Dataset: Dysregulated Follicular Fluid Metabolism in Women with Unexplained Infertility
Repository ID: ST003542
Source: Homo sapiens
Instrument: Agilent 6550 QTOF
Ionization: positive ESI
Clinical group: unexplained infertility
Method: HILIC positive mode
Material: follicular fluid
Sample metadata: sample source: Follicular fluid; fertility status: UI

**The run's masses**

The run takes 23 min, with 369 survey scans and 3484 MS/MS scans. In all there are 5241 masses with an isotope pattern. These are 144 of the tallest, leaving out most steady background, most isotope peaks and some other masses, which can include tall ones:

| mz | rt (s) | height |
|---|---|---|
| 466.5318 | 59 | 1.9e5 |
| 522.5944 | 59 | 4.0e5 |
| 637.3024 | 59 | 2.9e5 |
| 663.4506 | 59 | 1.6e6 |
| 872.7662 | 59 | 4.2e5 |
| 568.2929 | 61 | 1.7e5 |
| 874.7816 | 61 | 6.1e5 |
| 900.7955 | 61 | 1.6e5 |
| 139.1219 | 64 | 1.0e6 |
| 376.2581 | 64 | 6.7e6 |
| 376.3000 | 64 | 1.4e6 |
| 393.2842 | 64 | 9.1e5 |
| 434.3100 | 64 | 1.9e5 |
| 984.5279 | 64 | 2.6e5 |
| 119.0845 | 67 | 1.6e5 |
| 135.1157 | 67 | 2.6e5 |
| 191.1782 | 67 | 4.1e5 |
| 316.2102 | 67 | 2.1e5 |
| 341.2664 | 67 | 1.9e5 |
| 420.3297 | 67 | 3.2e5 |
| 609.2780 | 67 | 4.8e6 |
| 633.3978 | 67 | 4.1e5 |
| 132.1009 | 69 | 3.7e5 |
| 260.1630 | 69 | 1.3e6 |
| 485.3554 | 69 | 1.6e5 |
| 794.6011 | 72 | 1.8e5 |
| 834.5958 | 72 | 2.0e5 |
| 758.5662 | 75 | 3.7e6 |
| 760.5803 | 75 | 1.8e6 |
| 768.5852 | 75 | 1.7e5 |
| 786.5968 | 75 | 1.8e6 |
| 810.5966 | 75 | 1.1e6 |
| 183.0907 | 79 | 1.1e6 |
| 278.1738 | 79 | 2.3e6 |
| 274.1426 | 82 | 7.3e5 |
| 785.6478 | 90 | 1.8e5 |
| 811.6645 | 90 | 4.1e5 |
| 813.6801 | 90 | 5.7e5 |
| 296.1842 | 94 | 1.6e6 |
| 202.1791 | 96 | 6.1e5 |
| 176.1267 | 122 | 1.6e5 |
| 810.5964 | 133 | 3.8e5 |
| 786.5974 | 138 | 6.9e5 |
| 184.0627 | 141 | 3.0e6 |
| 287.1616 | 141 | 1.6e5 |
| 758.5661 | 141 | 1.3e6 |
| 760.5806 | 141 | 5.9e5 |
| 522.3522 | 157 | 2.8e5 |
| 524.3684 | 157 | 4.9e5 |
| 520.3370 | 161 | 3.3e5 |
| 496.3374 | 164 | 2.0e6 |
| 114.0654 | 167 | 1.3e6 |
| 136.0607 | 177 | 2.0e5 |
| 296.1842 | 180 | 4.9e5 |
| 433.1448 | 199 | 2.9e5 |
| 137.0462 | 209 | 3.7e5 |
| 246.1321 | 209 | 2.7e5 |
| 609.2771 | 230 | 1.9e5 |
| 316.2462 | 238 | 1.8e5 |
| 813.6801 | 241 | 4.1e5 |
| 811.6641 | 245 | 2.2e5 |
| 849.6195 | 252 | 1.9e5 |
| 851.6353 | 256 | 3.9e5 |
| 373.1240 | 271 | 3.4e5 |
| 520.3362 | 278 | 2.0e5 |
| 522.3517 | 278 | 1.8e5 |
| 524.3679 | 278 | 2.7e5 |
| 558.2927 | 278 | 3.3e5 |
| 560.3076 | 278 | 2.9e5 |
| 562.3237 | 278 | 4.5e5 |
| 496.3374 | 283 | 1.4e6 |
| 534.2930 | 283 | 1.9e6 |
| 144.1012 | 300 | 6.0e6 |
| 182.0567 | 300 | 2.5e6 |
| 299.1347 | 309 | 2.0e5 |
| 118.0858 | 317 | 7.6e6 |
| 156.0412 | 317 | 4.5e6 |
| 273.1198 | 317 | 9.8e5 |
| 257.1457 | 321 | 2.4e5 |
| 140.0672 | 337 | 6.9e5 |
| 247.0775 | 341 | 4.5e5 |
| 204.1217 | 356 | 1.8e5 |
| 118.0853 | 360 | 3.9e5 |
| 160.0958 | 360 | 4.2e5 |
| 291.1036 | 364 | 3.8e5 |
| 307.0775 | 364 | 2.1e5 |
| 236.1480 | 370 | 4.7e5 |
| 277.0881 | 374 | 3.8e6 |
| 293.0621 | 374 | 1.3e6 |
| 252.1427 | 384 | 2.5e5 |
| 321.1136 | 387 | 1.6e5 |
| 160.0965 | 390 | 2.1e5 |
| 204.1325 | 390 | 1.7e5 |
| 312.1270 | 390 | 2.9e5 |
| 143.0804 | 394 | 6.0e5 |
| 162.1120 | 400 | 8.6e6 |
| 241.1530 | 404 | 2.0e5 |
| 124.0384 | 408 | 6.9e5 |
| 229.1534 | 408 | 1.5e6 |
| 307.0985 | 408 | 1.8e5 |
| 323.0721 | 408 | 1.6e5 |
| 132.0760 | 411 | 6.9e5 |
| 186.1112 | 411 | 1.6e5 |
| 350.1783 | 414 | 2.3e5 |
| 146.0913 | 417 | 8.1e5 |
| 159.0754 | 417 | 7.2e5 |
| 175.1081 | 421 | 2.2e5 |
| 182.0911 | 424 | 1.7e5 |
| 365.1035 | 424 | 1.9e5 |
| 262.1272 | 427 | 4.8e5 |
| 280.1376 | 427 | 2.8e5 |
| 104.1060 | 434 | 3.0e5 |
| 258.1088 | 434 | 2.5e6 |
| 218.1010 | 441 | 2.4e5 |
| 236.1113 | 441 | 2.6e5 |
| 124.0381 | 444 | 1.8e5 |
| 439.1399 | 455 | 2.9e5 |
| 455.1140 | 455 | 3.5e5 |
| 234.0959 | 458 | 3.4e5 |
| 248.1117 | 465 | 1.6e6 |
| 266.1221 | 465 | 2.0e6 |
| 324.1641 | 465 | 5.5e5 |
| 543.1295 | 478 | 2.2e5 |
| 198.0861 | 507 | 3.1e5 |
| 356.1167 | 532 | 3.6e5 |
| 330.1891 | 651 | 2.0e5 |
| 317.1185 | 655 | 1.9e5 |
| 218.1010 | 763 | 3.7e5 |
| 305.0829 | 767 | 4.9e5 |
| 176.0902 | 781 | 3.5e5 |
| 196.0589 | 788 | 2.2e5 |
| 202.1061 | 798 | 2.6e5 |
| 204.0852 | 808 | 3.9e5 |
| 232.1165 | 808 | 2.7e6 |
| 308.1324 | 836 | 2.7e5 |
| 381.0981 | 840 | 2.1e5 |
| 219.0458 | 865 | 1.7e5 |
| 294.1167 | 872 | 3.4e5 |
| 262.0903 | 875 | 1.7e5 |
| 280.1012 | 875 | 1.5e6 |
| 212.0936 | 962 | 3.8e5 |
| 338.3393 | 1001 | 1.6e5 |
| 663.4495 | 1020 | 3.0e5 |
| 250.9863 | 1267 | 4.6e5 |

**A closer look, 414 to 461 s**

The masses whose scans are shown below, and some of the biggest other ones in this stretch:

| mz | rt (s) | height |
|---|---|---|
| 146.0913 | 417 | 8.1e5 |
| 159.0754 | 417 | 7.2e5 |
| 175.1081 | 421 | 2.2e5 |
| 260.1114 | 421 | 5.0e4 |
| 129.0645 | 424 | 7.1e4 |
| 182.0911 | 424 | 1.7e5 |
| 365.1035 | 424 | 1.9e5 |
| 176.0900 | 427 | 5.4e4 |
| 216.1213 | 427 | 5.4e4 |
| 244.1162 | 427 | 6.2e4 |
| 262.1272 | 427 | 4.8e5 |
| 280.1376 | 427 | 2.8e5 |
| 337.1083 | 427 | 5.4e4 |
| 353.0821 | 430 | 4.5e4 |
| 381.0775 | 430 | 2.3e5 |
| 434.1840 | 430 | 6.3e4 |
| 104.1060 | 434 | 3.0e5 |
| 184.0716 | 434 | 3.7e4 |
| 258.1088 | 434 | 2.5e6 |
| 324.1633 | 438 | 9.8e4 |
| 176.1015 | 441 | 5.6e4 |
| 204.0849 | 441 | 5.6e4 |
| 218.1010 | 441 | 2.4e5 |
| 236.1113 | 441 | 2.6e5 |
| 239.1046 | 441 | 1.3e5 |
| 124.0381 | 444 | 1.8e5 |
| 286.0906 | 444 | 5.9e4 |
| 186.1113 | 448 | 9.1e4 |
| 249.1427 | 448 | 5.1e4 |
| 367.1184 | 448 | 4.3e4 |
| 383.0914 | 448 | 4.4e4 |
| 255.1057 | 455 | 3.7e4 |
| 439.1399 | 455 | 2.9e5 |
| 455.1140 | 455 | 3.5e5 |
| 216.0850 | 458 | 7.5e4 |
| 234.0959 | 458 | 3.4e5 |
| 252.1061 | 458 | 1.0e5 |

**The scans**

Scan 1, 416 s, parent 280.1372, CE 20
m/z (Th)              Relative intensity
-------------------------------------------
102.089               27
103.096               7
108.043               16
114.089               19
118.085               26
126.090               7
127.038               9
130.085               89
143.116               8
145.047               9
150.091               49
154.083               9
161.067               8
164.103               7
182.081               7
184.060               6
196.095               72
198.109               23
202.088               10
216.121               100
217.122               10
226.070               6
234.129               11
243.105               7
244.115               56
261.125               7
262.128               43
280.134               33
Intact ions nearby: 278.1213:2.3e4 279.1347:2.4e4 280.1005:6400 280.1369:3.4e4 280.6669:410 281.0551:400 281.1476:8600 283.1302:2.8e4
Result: Likely formula C11H21NO7 ([M+H]+, ion C11H22NO7+).
Peaks:
  108.043 = C6H6NO+
  118.085 = C5H12NO2+
  126.090 = C7H12NO+
  127.038 = C6H7O3+
  130.085 = C6H12NO2+
  145.047 = C6H9O4+
  150.091 = C9H12NO+
  196.095 = C10H14NO3+
  216.121 = C10H18NO4+ loss of CH2O2 + H2O
  244.115 = C11H18NO5+ loss of 2 H2O
  280.134 = C11H22NO7+ (precursor)
Candidates for C11H21NO7 [M+H]+, with the chance of each:
  CC(C)C(NCC(=O)C(O)C(O)C(O)CO)C(=O)O: 10%
  N-(1-Deoxy-1-fructosyl)valine, CC(C)C(NCC1(O)OC(CO)C(O)C1O)C(=O)O: 8%
  N-(1-deoxy-fructopyranos-1-yl)-valine betaine, CC(C)C(NCC1(O)OCC(O)C(O)C1O)C(=O)O: 3%
  something else: 79%

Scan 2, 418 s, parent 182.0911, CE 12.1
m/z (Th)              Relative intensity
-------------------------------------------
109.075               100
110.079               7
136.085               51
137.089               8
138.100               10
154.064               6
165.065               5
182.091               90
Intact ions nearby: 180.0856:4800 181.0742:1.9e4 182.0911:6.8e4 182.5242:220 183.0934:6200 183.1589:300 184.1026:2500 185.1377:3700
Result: Likely formula C8H11N3O2 ([M+H]+, ion C8H12N3O2+).
Peaks:
  109.075 = C6H9N2+ loss of C2H3NO2
  136.085 = C7H10N3+ loss of CH2O2
  165.065 = C8H9N2O2+ loss of NH3
  182.091 = C8H12N3O2+ (precursor)
Candidates for C8H11N3O2 [M+H]+, with the chance of each:
  CC1NC(C(=O)O)Cc2[nH]cnc21: 34%
  CC1(C(=O)O)Cc2nc[nH]c2CN1: 5%
  something else: 61%

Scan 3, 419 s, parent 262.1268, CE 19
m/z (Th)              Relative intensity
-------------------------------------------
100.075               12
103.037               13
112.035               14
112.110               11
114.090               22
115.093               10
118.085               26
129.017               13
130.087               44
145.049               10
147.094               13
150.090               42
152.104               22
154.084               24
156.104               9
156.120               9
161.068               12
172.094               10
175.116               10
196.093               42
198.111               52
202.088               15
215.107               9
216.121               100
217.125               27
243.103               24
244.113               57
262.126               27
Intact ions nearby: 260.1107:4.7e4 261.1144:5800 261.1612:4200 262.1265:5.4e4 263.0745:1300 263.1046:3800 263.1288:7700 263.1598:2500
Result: Elutes with scan 1, and the two masses fit one molecule, C11H21NO7, as [M+H]+ there and [M+H-H2O]+ here. The ion is then C11H20NO6+.
Peaks:
  100.075 = C5H10NO+
  103.037 = C4H7O3+
  114.090 = C6H12NO+
  118.085 = C5H12NO2+
  129.017 = C5H5O4+
  145.049 = C6H9O4+
  150.090 = C9H12NO+
  154.084 = C8H12NO2+
  172.094 = C8H14NO3+ loss of C3H6O3
  198.111 = C10H16NO3+ loss of CH2O2 + H2O
  216.121 = C10H18NO4+ loss of CH2O2
  262.126 = C11H20NO6+ (precursor)

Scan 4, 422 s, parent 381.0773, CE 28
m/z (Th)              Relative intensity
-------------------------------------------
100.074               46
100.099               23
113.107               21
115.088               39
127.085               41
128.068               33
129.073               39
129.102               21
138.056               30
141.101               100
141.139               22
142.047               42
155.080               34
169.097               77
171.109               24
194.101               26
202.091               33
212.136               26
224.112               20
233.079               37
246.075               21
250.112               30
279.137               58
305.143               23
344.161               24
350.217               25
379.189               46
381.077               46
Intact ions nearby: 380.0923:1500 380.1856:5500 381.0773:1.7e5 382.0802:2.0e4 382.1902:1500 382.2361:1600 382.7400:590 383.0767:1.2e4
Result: Small ions: 155.080 C7H11N2O2+, 141.101 C7H13N2O+, 127.085 C6H11N2O+. Formula: undetermined. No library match.

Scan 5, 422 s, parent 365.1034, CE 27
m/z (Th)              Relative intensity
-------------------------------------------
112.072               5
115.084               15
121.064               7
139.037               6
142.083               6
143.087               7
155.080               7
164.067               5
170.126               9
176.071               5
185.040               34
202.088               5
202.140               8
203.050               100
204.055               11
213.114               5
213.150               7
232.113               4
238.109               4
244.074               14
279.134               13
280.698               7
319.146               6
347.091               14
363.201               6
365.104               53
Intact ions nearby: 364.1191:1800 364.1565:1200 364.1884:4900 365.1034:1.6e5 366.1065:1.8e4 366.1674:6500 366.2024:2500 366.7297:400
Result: Precursor loses H2O to 347.091, C6H12O6 to 185.040. Small ions: 155.080 C7H11N2O2+, 139.037 C7H7O3+. Formula: undetermined. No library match.

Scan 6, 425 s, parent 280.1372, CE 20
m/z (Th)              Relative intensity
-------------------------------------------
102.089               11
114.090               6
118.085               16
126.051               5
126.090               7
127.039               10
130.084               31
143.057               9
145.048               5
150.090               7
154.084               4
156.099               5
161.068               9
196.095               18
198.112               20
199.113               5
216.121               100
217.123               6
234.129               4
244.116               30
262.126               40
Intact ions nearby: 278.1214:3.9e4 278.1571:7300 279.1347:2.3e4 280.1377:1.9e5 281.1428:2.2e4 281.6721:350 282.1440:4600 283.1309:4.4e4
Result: Likely formula C11H21NO7 ([M+H]+, ion C11H22NO7+).
Peaks:
  102.089 = C5H12NO+
  114.090 = C6H12NO+
  118.085 = C5H12NO2+
  126.090 = C7H12NO+
  127.039 = C6H7O3+
  130.084 = C6H12NO2+
  145.048 = C6H9O4+
  150.090 = C9H12NO+
  154.084 = C8H12NO2+
  196.095 = C10H14NO3+
  216.121 = C10H18NO4+ loss of CH2O2 + H2O
  244.116 = C11H18NO5+ loss of 2 H2O
  262.126 = C11H20NO6+ loss of H2O
Candidates for C11H21NO7 [M+H]+, with the chance of each:
  CC(C)C(NCC(=O)C(O)C(O)C(O)CO)C(=O)O: 22%
  N-(1-Deoxy-1-fructosyl)valine, CC(C)C(NCC1(O)OC(CO)C(O)C1O)C(=O)O: 20%
  N-(1-deoxy-fructopyranos-1-yl)-valine betaine, CC(C)C(NCC1(O)OCC(O)C(O)C1O)C(=O)O: 19%
  CC(C)C(NC(C=O)C(O)C(O)C(O)CO)C(=O)O: 8%
  something else: 31%

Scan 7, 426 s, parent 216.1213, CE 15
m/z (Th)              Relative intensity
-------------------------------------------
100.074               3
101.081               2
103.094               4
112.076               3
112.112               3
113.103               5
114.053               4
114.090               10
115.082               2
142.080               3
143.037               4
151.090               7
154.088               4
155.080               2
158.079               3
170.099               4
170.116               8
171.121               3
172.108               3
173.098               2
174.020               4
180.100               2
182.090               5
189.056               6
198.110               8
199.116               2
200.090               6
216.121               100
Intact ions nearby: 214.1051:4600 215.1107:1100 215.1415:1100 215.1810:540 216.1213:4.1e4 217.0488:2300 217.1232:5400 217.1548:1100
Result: Elutes with scan 1, which has this ion among its fragments, so it may be a piece formed before the scan. Going by this scan only: Ion formula probably C10H18NO4+.

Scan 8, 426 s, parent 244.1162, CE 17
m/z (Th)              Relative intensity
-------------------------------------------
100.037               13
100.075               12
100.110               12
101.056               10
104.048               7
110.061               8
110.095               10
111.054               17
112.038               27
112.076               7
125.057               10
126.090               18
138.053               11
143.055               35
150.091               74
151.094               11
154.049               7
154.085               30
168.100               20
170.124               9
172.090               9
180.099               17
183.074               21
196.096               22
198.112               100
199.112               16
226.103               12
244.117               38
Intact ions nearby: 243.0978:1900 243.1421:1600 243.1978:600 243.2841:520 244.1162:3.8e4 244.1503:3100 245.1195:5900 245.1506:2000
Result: Comes out with scan 1, and together they fit one molecule, C11H21NO7, as [M+H]+ there and [M+H-2H2O]+ here. That would make the ion C11H18NO5+.

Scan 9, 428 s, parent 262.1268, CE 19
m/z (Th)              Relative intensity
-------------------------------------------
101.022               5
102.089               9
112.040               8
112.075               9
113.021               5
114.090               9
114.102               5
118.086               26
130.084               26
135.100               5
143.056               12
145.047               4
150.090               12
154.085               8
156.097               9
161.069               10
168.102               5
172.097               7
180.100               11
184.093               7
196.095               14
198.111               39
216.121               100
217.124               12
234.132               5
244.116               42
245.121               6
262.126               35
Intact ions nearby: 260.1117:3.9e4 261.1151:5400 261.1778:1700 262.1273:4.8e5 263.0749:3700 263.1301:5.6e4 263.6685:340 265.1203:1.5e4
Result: Appears at about the same time as scan 1, and together they fit one molecule, C11H21NO7, as [M+H]+ there and [M+H-H2O]+ here. The ion is then C11H20NO6+.
Peaks:
  101.022 = C4H5O3+
  112.075 = C6H10NO+
  113.021 = C5H5O3+
  114.090 = C6H12NO+
  135.100 = C6H15O3+
  145.047 = C6H9O4+
  150.090 = C9H12NO+
  154.085 = C8H12NO2+
  180.100 = C10H14NO2+
  196.095 = C10H14NO3+
  198.111 = C10H16NO3+ loss of CH2O2 + H2O
  216.121 = C10H18NO4+ loss of CH2O2
  234.132 = C10H20NO5+ loss of CO
  244.116 = C11H18NO5+ loss of H2O
  262.126 = C11H20NO6+ (precursor)
Candidates for C11H21NO7 [M+H-H2O]+, with the chance of each:
  CC(C)C(NCC(=O)C(O)C(O)C(O)CO)C(=O)O: 14%
  N-(1-deoxy-fructopyranos-1-yl)-valine betaine, CC(C)C(NCC1(O)OCC(O)C(O)C1O)C(=O)O: 8%
  N-(1-Deoxy-1-fructosyl)valine, CC(C)C(NCC1(O)OC(CO)C(O)C1O)C(=O)O: 7%
  something else: 71%

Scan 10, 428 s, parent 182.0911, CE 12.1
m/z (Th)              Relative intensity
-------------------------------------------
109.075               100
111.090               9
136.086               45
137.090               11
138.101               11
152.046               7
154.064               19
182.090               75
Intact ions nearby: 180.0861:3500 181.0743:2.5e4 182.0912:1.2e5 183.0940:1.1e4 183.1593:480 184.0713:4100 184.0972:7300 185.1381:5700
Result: Ion formula probably C8H12N3O2+. The call may need more than this one scan.
Peaks:
  109.075 = C6H9N2+ loss of C2H3NO2
  111.090 = C6H11N2+ loss of C2HNO2
  136.086 = C7H10N3+ loss of CH2O2
  138.101 = C7H12N3+ loss of CO2
  182.090 = C8H12N3O2+ (precursor)
Candidates for C8H11N3O2 [M+H]+, with the chance of each:
  CC1NC(C(=O)O)Cc2[nH]cnc21: 24%
  CC1(C(=O)O)Cc2nc[nH]c2CN1: 4%
  something else: 72%

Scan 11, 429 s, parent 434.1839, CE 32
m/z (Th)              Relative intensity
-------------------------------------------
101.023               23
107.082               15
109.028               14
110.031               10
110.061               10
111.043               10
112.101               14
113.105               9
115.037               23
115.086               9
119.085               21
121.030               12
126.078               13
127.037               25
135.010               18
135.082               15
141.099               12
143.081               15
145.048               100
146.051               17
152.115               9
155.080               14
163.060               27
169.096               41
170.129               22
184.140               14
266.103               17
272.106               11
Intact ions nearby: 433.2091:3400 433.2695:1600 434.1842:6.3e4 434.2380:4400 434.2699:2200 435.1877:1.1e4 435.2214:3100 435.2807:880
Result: Small ions: 155.080 C7H11N2O2+, 127.037 C6H7O3+, 119.085 C9H11+, 115.086 C5H11N2O+, 115.037 C5H7O3+, 109.028 C6H5O2+. Formula: undetermined. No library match.

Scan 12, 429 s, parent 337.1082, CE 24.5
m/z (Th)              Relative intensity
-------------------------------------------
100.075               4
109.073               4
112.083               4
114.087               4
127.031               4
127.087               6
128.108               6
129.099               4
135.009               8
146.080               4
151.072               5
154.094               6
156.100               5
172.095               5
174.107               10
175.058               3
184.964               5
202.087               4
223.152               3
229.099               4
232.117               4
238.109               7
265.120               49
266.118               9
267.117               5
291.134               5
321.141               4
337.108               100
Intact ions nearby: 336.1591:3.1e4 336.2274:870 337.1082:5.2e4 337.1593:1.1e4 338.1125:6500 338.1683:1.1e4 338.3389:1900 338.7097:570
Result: Small ions: 156.100 C8H14NO2+, 100.075 C5H10NO+. Formula: undetermined. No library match.

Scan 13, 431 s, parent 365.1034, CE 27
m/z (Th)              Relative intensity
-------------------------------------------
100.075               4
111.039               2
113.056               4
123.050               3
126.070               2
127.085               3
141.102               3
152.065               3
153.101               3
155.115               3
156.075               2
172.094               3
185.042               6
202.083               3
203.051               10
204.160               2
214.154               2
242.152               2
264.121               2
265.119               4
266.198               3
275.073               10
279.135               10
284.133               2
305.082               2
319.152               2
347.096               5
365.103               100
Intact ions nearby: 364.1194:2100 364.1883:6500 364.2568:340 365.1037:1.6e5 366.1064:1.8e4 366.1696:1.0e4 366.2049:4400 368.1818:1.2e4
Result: The ion is C12H22NaO11+. A better scan would help confirm this.

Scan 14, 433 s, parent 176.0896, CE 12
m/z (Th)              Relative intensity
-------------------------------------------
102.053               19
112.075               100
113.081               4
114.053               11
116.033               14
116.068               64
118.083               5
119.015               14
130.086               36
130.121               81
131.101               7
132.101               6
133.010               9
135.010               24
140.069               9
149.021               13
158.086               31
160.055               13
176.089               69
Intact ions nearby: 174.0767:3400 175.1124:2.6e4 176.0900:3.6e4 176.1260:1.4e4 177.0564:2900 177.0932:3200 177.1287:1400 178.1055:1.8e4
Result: Precursor loses C2H4O2 to 116.068, CH2O2 + H2O to 112.075. Small ions: 132.101 C6H14NO2+, 116.033 C4H6NO3+, 112.075 C6H10NO+. Formula: undetermined. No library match.

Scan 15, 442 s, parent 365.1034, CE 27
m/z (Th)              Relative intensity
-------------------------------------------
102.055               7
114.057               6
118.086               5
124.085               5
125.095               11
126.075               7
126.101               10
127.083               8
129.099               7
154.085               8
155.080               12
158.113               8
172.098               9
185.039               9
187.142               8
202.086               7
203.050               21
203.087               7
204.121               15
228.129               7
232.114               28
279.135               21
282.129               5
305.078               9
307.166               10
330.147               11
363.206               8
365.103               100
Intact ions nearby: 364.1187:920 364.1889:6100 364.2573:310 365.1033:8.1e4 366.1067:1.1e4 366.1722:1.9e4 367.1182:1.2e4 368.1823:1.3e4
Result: Precursor loses C6H12O6 to 185.039. Small ions: 155.080 C7H11N2O2+, 154.085 C8H12NO2+. Formula: undetermined. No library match.

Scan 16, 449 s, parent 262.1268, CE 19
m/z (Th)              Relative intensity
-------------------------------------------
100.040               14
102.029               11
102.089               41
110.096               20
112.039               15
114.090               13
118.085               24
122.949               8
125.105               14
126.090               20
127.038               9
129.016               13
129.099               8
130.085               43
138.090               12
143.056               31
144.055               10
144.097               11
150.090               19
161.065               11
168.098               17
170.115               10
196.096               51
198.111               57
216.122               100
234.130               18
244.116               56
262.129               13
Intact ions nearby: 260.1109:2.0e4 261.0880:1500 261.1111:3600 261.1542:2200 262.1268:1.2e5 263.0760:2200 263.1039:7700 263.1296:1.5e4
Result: This mass peaks at the same time as that of scan 1, and together they fit one molecule, C11H21NO7, as [M+H]+ there and [M+H-H2O]+ here. That would make the ion C11H20NO6+.
Peaks:
  110.096 = C7H12N+
  112.039 = C5H6NO2+
  114.090 = C6H12NO+
  118.085 = C5H12NO2+
  126.090 = C7H12NO+
  127.038 = C6H7O3+
  130.085 = C6H12NO2+
  138.090 = C8H12NO+
  144.055 = C10H8O+•
  150.090 = C9H12NO+
  196.096 = C10H14NO3+
  198.111 = C10H16NO3+ loss of CH2O2 + H2O
  244.116 = C11H18NO5+ loss of H2O
  262.129 = C11H20NO6+ (precursor)
Candidates for C11H21NO7 [M+H-H2O]+, with the chance of each:
  CC(C)C(NCC(=O)C(O)C(O)C(O)CO)C(=O)O: 26%
  CC(C)C(NC(C=O)C(O)C(O)C(O)CO)C(=O)O: 12%
  N-(1-Deoxy-1-fructosyl)valine, CC(C)C(NCC1(O)OC(CO)C(O)C1O)C(=O)O: 7%
  something else: 55%

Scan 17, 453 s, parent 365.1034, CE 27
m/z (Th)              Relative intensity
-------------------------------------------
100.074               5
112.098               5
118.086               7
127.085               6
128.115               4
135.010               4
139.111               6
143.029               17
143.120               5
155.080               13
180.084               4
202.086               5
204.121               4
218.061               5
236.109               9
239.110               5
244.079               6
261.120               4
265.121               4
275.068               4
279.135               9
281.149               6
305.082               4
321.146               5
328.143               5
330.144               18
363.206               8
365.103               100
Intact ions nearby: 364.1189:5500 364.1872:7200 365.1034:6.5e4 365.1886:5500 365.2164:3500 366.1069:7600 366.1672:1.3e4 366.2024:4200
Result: Precursor loses C2H4O2 to 305.082. Small ions: 155.080 C7H11N2O2+, 127.085 C6H11N2O+, 100.074 C5H10NO+. Formula: undetermined. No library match.

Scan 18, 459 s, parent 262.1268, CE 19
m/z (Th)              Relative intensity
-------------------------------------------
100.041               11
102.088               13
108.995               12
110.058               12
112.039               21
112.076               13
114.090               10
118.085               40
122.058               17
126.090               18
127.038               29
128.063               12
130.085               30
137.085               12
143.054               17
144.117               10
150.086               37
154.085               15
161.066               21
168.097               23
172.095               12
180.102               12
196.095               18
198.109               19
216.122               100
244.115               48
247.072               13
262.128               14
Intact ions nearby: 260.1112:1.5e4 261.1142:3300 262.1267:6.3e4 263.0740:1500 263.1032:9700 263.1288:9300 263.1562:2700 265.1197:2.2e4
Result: This mass peaks at the same time as that of scan 1, and together they fit one molecule, C11H21NO7, as [M+H]+ there and [M+H-H2O]+ here. The ion is then C11H20NO6+.
Peaks:
  110.058 = C6H8NO+
  112.039 = C5H6NO2+
  114.090 = C6H12NO+
  118.085 = C5H12NO2+
  126.090 = C7H12NO+
  127.038 = C6H7O3+
  130.085 = C6H12NO2+
  154.085 = C8H12NO2+
  172.095 = C8H14NO3+ loss of C3H6O3
  196.095 = C10H14NO3+
  216.122 = C10H18NO4+ loss of CH2O2
  244.115 = C11H18NO5+ loss of H2O
  262.128 = C11H20NO6+ (precursor)

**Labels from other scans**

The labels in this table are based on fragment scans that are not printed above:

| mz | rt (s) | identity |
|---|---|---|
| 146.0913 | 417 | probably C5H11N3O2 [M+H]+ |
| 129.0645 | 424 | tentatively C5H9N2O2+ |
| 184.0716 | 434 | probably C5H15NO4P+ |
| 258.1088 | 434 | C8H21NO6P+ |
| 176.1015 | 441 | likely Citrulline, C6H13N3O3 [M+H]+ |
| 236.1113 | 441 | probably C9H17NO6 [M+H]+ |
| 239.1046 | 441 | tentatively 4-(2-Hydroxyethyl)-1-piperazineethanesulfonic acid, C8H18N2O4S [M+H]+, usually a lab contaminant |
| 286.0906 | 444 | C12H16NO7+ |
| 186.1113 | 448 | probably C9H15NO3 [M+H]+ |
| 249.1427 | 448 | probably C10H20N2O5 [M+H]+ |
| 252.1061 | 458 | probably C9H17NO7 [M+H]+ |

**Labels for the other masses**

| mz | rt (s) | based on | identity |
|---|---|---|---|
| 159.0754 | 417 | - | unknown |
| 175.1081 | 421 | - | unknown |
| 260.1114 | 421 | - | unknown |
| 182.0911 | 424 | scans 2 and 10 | probably C8H11N3O2 [M+H]+ |
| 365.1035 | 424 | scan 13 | probably C12H22NaO11+ |
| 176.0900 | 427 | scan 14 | unknown |
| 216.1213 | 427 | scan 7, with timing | C10H18NO4+, probably an in-source fragment of the molecule that gives 280.1376 (C11H21NO7) |
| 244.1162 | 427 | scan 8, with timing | probably [M+H-2H2O]+ of the molecule that gives 280.1376 (C11H21NO7) |
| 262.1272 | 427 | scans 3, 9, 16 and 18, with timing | probably [M+H-H2O]+ of the molecule that gives 280.1376 (C11H21NO7) |
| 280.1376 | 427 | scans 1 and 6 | probably C11H21NO7 [M+H]+ |
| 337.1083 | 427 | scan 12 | unknown |
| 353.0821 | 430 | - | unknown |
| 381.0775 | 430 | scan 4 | unknown |
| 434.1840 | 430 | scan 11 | unknown |
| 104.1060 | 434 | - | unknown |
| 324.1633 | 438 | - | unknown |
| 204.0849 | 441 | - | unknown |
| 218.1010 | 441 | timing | probably [M+H-H2O]+ of the molecule that gives 236.1113 (C9H17NO6) |
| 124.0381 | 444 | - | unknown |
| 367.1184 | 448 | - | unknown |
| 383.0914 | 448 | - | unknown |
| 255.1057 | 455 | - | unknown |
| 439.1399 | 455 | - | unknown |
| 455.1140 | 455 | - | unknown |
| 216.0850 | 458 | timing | probably [M+H-2H2O]+ of the molecule that gives 252.1061 (C9H17NO7) |
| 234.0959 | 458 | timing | probably [M+H-H2O]+ of the molecule that gives 252.1061 (C9H17NO7) |

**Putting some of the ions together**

- At 427 s, 4 masses probably come from one molecule, C11H21NO7: 280.1376 [M+H]+, 262.1272 [M+H-H2O]+, 244.1162 [M+H-2H2O]+ and 216.1213 fragment.
- At 441 s, 2 masses probably come from one molecule, C9H17NO6: 236.1113 [M+H]+ and 218.1010 [M+H-H2O]+.
- At 458 s, 3 masses probably come from one molecule, C9H17NO7: 252.1061 [M+H]+, 234.0959 [M+H-H2O]+ and 216.0850 [M+H-2H2O]+.